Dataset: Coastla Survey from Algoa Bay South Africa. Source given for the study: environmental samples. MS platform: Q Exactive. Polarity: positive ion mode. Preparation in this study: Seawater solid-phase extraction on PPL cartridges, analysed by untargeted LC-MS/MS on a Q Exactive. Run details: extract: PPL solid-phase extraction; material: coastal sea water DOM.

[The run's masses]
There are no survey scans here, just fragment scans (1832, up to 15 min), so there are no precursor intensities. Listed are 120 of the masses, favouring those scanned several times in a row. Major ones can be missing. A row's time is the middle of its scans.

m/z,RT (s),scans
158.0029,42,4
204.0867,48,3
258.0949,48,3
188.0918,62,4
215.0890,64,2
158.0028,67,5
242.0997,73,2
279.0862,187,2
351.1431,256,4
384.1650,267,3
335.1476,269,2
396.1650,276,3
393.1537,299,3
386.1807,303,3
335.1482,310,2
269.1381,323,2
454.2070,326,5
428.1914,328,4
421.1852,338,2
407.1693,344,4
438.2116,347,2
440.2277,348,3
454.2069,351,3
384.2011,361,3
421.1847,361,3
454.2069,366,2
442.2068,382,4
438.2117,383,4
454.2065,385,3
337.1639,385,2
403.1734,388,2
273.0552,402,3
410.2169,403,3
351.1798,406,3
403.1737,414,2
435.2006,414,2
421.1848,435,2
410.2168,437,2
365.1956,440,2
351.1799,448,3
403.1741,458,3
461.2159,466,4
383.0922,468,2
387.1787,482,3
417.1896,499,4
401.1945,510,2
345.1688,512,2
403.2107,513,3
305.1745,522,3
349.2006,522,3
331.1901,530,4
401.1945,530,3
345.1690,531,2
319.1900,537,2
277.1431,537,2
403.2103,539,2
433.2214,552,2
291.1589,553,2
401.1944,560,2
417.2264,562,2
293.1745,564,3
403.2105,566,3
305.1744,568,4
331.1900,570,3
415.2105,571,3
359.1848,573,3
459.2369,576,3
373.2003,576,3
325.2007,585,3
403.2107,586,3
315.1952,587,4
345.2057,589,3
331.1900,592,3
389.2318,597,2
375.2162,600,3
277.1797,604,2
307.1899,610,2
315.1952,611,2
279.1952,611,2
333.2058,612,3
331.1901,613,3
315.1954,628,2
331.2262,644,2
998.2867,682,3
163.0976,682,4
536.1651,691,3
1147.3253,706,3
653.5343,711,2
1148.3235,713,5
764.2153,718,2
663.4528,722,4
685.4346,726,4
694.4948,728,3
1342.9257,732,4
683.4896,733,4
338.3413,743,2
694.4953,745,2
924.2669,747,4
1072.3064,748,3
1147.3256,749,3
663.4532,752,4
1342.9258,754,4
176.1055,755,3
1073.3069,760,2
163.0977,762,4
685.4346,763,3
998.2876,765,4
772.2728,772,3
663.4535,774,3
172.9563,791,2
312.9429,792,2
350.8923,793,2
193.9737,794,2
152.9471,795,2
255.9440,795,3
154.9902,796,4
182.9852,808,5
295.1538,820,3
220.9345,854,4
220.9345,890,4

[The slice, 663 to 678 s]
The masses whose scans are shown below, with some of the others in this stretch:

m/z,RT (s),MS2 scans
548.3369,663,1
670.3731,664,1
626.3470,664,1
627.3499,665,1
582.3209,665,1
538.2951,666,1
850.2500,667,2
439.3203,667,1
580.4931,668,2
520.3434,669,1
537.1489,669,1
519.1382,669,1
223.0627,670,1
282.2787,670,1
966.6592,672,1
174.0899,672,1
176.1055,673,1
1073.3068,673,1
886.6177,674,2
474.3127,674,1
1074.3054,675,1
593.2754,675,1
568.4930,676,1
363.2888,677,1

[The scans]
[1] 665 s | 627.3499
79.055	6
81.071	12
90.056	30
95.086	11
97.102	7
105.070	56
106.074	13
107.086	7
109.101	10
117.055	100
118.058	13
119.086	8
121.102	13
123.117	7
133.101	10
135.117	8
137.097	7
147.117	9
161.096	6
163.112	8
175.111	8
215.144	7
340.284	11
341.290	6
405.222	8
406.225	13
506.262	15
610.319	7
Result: Tentative composition C39H48NO6+. The selected precursor is its M+1 isotope peak.

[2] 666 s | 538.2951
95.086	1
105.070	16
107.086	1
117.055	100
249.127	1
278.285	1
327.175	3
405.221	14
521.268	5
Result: Formula candidates: C35H40NO4+ 0.83; C27H44N3O6S+ 0.13. If C35H40NO4+: assigned ions: 521.268 C35H37O4+, 405.221 C30H29O+, 117.055 C5H9O3+, 105.070 C8H9+.

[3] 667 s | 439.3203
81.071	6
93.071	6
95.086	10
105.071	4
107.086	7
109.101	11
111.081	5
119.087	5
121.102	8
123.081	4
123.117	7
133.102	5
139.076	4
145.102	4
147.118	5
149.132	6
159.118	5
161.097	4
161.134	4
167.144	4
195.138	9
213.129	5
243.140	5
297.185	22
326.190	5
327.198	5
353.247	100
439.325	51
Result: Formula candidates: C29H43O3+ 0.82. If C29H43O3+: assigned ions: 353.247 C24H33O2+, 297.185 C20H25O2+, 195.138 C12H19O2+, 149.132 C11H17+, 147.118 C11H15+, 123.117 C9H15+, 123.081 C8H11O+, 119.087 C9H11+, 111.081 C7H11O+, 109.101 C8H13+, 107.086 C8H11+, 105.071 C8H9+, 95.086 C7H11+, 93.071 C7H9+, 81.071 C6H9+.

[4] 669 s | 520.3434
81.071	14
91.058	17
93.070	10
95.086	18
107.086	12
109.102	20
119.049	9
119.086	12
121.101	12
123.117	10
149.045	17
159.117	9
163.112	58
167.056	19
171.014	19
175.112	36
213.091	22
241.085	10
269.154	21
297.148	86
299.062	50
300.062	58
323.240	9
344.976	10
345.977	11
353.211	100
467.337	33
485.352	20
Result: C33H46NO4+; most likely C33H42O4 as [M+NH4]+. No structure assigned.
Peak assignments: m/z 353.211 C23H29O3+; m/z 297.148 C19H21O3+; m/z 269.154 C18H21O2+; m/z 241.085 C15H13O3+; m/z 213.091 C14H13O2+; m/z 175.112 C12H15O+; m/z 163.112 C11H15O+; m/z 123.117 C9H15+; m/z 119.086 C9H11+; m/z 119.049 C8H7O+; m/z 109.102 C8H13+; m/z 107.086 C8H11+; m/z 95.086 C7H11+; m/z 93.070 C7H9+; m/z 81.071 C6H9+

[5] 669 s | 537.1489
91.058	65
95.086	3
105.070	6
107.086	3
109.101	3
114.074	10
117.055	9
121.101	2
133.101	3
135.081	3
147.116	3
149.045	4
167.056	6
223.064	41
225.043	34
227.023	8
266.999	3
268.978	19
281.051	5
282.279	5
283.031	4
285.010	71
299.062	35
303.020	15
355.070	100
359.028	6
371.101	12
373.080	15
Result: Likely siloxane background ion.

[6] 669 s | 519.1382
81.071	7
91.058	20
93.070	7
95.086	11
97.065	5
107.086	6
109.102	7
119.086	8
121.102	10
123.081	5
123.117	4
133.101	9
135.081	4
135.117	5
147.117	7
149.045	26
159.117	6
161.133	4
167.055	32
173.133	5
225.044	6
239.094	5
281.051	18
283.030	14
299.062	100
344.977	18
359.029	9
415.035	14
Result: Fragments with one fitting formula: 173.133 C13H17+, 149.045 C5H9O5+, 147.117 C11H15+, 135.117 C10H15+, 123.081 C8H11O+, 119.086 C9H11+, 109.102 C8H13+, 107.086 C8H11+, 95.086 C7H11+, 93.070 C7H9+, 81.071 C6H9+.

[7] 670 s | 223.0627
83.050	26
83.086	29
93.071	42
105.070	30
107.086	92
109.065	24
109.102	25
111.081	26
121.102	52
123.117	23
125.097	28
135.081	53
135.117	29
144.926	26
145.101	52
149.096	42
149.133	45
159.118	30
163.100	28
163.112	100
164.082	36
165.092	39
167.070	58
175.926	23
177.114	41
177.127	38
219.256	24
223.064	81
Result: Fragments with one fitting formula: 111.081 C7H11O+, 109.065 C7H9O+, 107.086 C8H11+, 105.070 C8H9+, 83.086 C6H11+, 83.050 C5H7O+.

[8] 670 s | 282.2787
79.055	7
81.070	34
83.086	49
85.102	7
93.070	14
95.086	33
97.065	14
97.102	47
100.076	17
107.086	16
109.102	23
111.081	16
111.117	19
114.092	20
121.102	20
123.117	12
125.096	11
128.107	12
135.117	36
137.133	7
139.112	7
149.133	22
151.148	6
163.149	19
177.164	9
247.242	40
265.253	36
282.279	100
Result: C18H35NO, seen as [M+H]+: FA 18:1 amide. Belongs to fatty acid amide.
Peak assignments: m/z 282.279 C18H36NO+ (precursor); m/z 265.253 C18H33O+ loss of NH3; m/z 247.242 C18H31+ loss of H2O + NH3; m/z 151.148 C11H19+; m/z 149.133 C11H17+; m/z 139.112 C9H15O+; m/z 137.133 C10H17+; m/z 135.117 C10H15+; m/z 128.107 C7H14NO+; m/z 125.096 C8H13O+; m/z 123.117 C9H15+; m/z 114.092 C6H12NO+; m/z 111.117 C8H15+; m/z 111.081 C7H11O+; m/z 109.102 C8H13+; m/z 107.086 C8H11+; m/z 100.076 C5H10NO+; m/z 97.102 C7H13+; m/z 97.065 C6H9O+; m/z 95.086 C7H11+; m/z 93.070 C7H9+; m/z 85.102 C6H13+; m/z 83.086 C6H11+; m/z 81.070 C6H9+

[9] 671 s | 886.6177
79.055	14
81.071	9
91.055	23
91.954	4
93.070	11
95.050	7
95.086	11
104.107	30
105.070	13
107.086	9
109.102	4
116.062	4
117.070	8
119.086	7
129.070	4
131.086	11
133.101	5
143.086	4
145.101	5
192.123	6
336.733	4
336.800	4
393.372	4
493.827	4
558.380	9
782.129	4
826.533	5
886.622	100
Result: Tentative composition C55H84NO8+.
Peak assignments: m/z 886.622 C55H84NO8+ (precursor); m/z 558.380 C33H52NO6+; m/z 393.372 C26H49O2+; m/z 192.123 C8H18NO4+; m/z 143.086 C11H11+; m/z 131.086 C10H11+; m/z 129.070 C10H9+; m/z 119.086 C9H11+; m/z 117.070 C9H9+; m/z 116.062 C9H8+•; m/z 109.102 C8H13+; m/z 107.086 C8H11+; m/z 105.070 C8H9+; m/z 104.107 C5H14NO+; m/z 95.086 C7H11+; m/z 95.050 C6H7O+; m/z 93.070 C7H9+; m/z 91.055 C7H7+; m/z 81.071 C6H9+; m/z 79.055 C6H7+

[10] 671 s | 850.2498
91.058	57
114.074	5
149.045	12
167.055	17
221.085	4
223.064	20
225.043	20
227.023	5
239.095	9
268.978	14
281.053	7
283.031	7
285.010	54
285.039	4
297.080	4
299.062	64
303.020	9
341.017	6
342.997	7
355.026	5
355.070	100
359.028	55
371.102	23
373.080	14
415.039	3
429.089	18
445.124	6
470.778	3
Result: Likely siloxane background ion.

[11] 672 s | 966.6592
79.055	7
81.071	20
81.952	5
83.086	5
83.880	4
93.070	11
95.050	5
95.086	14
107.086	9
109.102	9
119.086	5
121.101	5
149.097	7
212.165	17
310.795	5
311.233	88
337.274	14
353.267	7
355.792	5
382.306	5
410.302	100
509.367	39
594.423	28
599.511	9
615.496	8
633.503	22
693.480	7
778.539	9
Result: Fragments with one fitting formula: 149.097 C10H13O+, 109.102 C8H13+, 107.086 C8H11+, 95.086 C7H11+, 95.050 C6H7O+, 93.070 C7H9+, 83.086 C6H11+, 81.071 C6H9+, 79.055 C6H7+.

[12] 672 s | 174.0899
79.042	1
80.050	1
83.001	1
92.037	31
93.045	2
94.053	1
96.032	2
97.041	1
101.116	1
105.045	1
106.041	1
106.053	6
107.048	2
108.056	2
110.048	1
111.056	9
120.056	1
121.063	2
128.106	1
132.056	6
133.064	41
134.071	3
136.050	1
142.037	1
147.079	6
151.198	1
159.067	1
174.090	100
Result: Losses from the precursor: HCN to 147.079. Fragments with one fitting formula: 134.071 C7H8N3+, 132.056 C7H6N3+.

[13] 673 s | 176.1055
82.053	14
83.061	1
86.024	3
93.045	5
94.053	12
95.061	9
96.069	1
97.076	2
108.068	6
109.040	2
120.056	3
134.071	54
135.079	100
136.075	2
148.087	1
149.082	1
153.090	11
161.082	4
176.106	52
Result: Fragments with one fitting formula: 134.071 C7H8N3+.

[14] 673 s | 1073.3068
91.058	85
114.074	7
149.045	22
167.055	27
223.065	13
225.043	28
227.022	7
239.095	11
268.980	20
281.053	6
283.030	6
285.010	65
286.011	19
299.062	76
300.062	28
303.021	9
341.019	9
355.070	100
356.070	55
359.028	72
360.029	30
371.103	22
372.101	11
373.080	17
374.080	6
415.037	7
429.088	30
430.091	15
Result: Likely siloxane background ion.

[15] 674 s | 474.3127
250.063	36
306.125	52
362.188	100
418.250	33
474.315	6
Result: Tentative composition C28H45NO3P+. Class: Benzene and substituted derivatives.
Chance of each structure for C28H44NO3P [M+H]+: CC(C)(C)c1ccc(OP(N)(=O)Oc2ccc(C(C)(C)C)cc2C(C)(C)C)c(C(C)(C)C)c1 (in silico): 0.18; not listed: 0.82
Peak assignments: m/z 474.315 C28H45NO3P+ (precursor); m/z 418.250 C24H37NO3P+ loss of C4H8; m/z 362.188 C20H29NO3P+; m/z 306.125 C16H21NO3P+; m/z 250.063 C12H13NO3P+

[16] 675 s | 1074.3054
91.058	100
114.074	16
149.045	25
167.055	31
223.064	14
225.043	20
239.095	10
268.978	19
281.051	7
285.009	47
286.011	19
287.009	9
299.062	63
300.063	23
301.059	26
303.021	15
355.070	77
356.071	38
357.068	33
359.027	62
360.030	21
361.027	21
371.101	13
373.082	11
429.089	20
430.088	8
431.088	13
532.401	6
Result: Likely siloxane background ion.

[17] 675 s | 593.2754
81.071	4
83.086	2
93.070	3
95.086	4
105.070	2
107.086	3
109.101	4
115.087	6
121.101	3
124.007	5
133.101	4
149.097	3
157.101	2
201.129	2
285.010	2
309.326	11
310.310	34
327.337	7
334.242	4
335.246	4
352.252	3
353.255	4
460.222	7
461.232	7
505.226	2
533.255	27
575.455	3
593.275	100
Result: Tentative composition C35H37N4O5+. This scan alone may not settle the call.
Peak assignments: m/z 593.275 C35H37N4O5+ (precursor); m/z 533.255 C33H33N4O3+ loss of C2H4O2; m/z 460.222 C27H30N3O4+; m/z 334.242 C23H30N2+•; m/z 157.101 C12H13+; m/z 149.097 C10H13O+; m/z 115.087 C5H11N2O+; m/z 109.101 C8H13+; m/z 107.086 C8H11+; m/z 105.070 C8H9+; m/z 95.086 C7H11+; m/z 93.070 C7H9+; m/z 83.086 C6H11+; m/z 81.071 C6H9+

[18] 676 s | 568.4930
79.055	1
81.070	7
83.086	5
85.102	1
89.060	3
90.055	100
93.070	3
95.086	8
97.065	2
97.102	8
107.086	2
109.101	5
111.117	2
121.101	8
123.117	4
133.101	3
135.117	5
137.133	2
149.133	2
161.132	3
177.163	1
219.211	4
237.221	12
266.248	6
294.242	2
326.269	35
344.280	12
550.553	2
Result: The ion is C34H66NO5+. Class: Carboxylic acids and derivatives.
Peak assignments: m/z 344.280 C19H38NO4+; m/z 326.269 C19H36NO3+; m/z 266.248 C17H32NO+; m/z 237.221 C16H29O+; m/z 219.211 C16H27+; m/z 135.117 C10H15+; m/z 109.101 C8H13+; m/z 97.102 C7H13+; m/z 95.086 C7H11+; m/z 90.055 C3H8NO2+; m/z 83.086 C6H11+; m/z 81.070 C6H9+

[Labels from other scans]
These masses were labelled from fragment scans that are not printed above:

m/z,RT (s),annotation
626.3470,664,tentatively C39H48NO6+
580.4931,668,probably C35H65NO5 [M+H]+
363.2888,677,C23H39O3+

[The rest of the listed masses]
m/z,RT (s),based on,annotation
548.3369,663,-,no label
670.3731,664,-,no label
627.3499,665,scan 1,perhaps an isotope peak of C39H48NO6+
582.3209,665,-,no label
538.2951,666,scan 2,no label
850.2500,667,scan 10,probably a siloxane background ion
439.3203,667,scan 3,no label
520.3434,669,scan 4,probably C33H42O4 [M+NH4]+
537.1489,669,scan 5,probably a siloxane background ion
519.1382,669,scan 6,no label
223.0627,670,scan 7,no label
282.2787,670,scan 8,"putatively FA 18:1 amide, C18H35NO [M+H]+, usually a lab contaminant"
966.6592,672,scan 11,no label
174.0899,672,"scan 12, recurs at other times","no label (perhaps background, or a peak's tail)"
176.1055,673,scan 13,no label
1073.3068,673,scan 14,probably a siloxane background ion
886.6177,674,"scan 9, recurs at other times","tentatively C55H84NO8+ (perhaps background, or a peak's tail)"
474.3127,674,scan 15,tentatively C28H45NO3P+
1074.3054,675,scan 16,probably a siloxane background ion
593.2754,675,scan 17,tentatively C35H37N4O5+
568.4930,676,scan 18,C34H66NO5+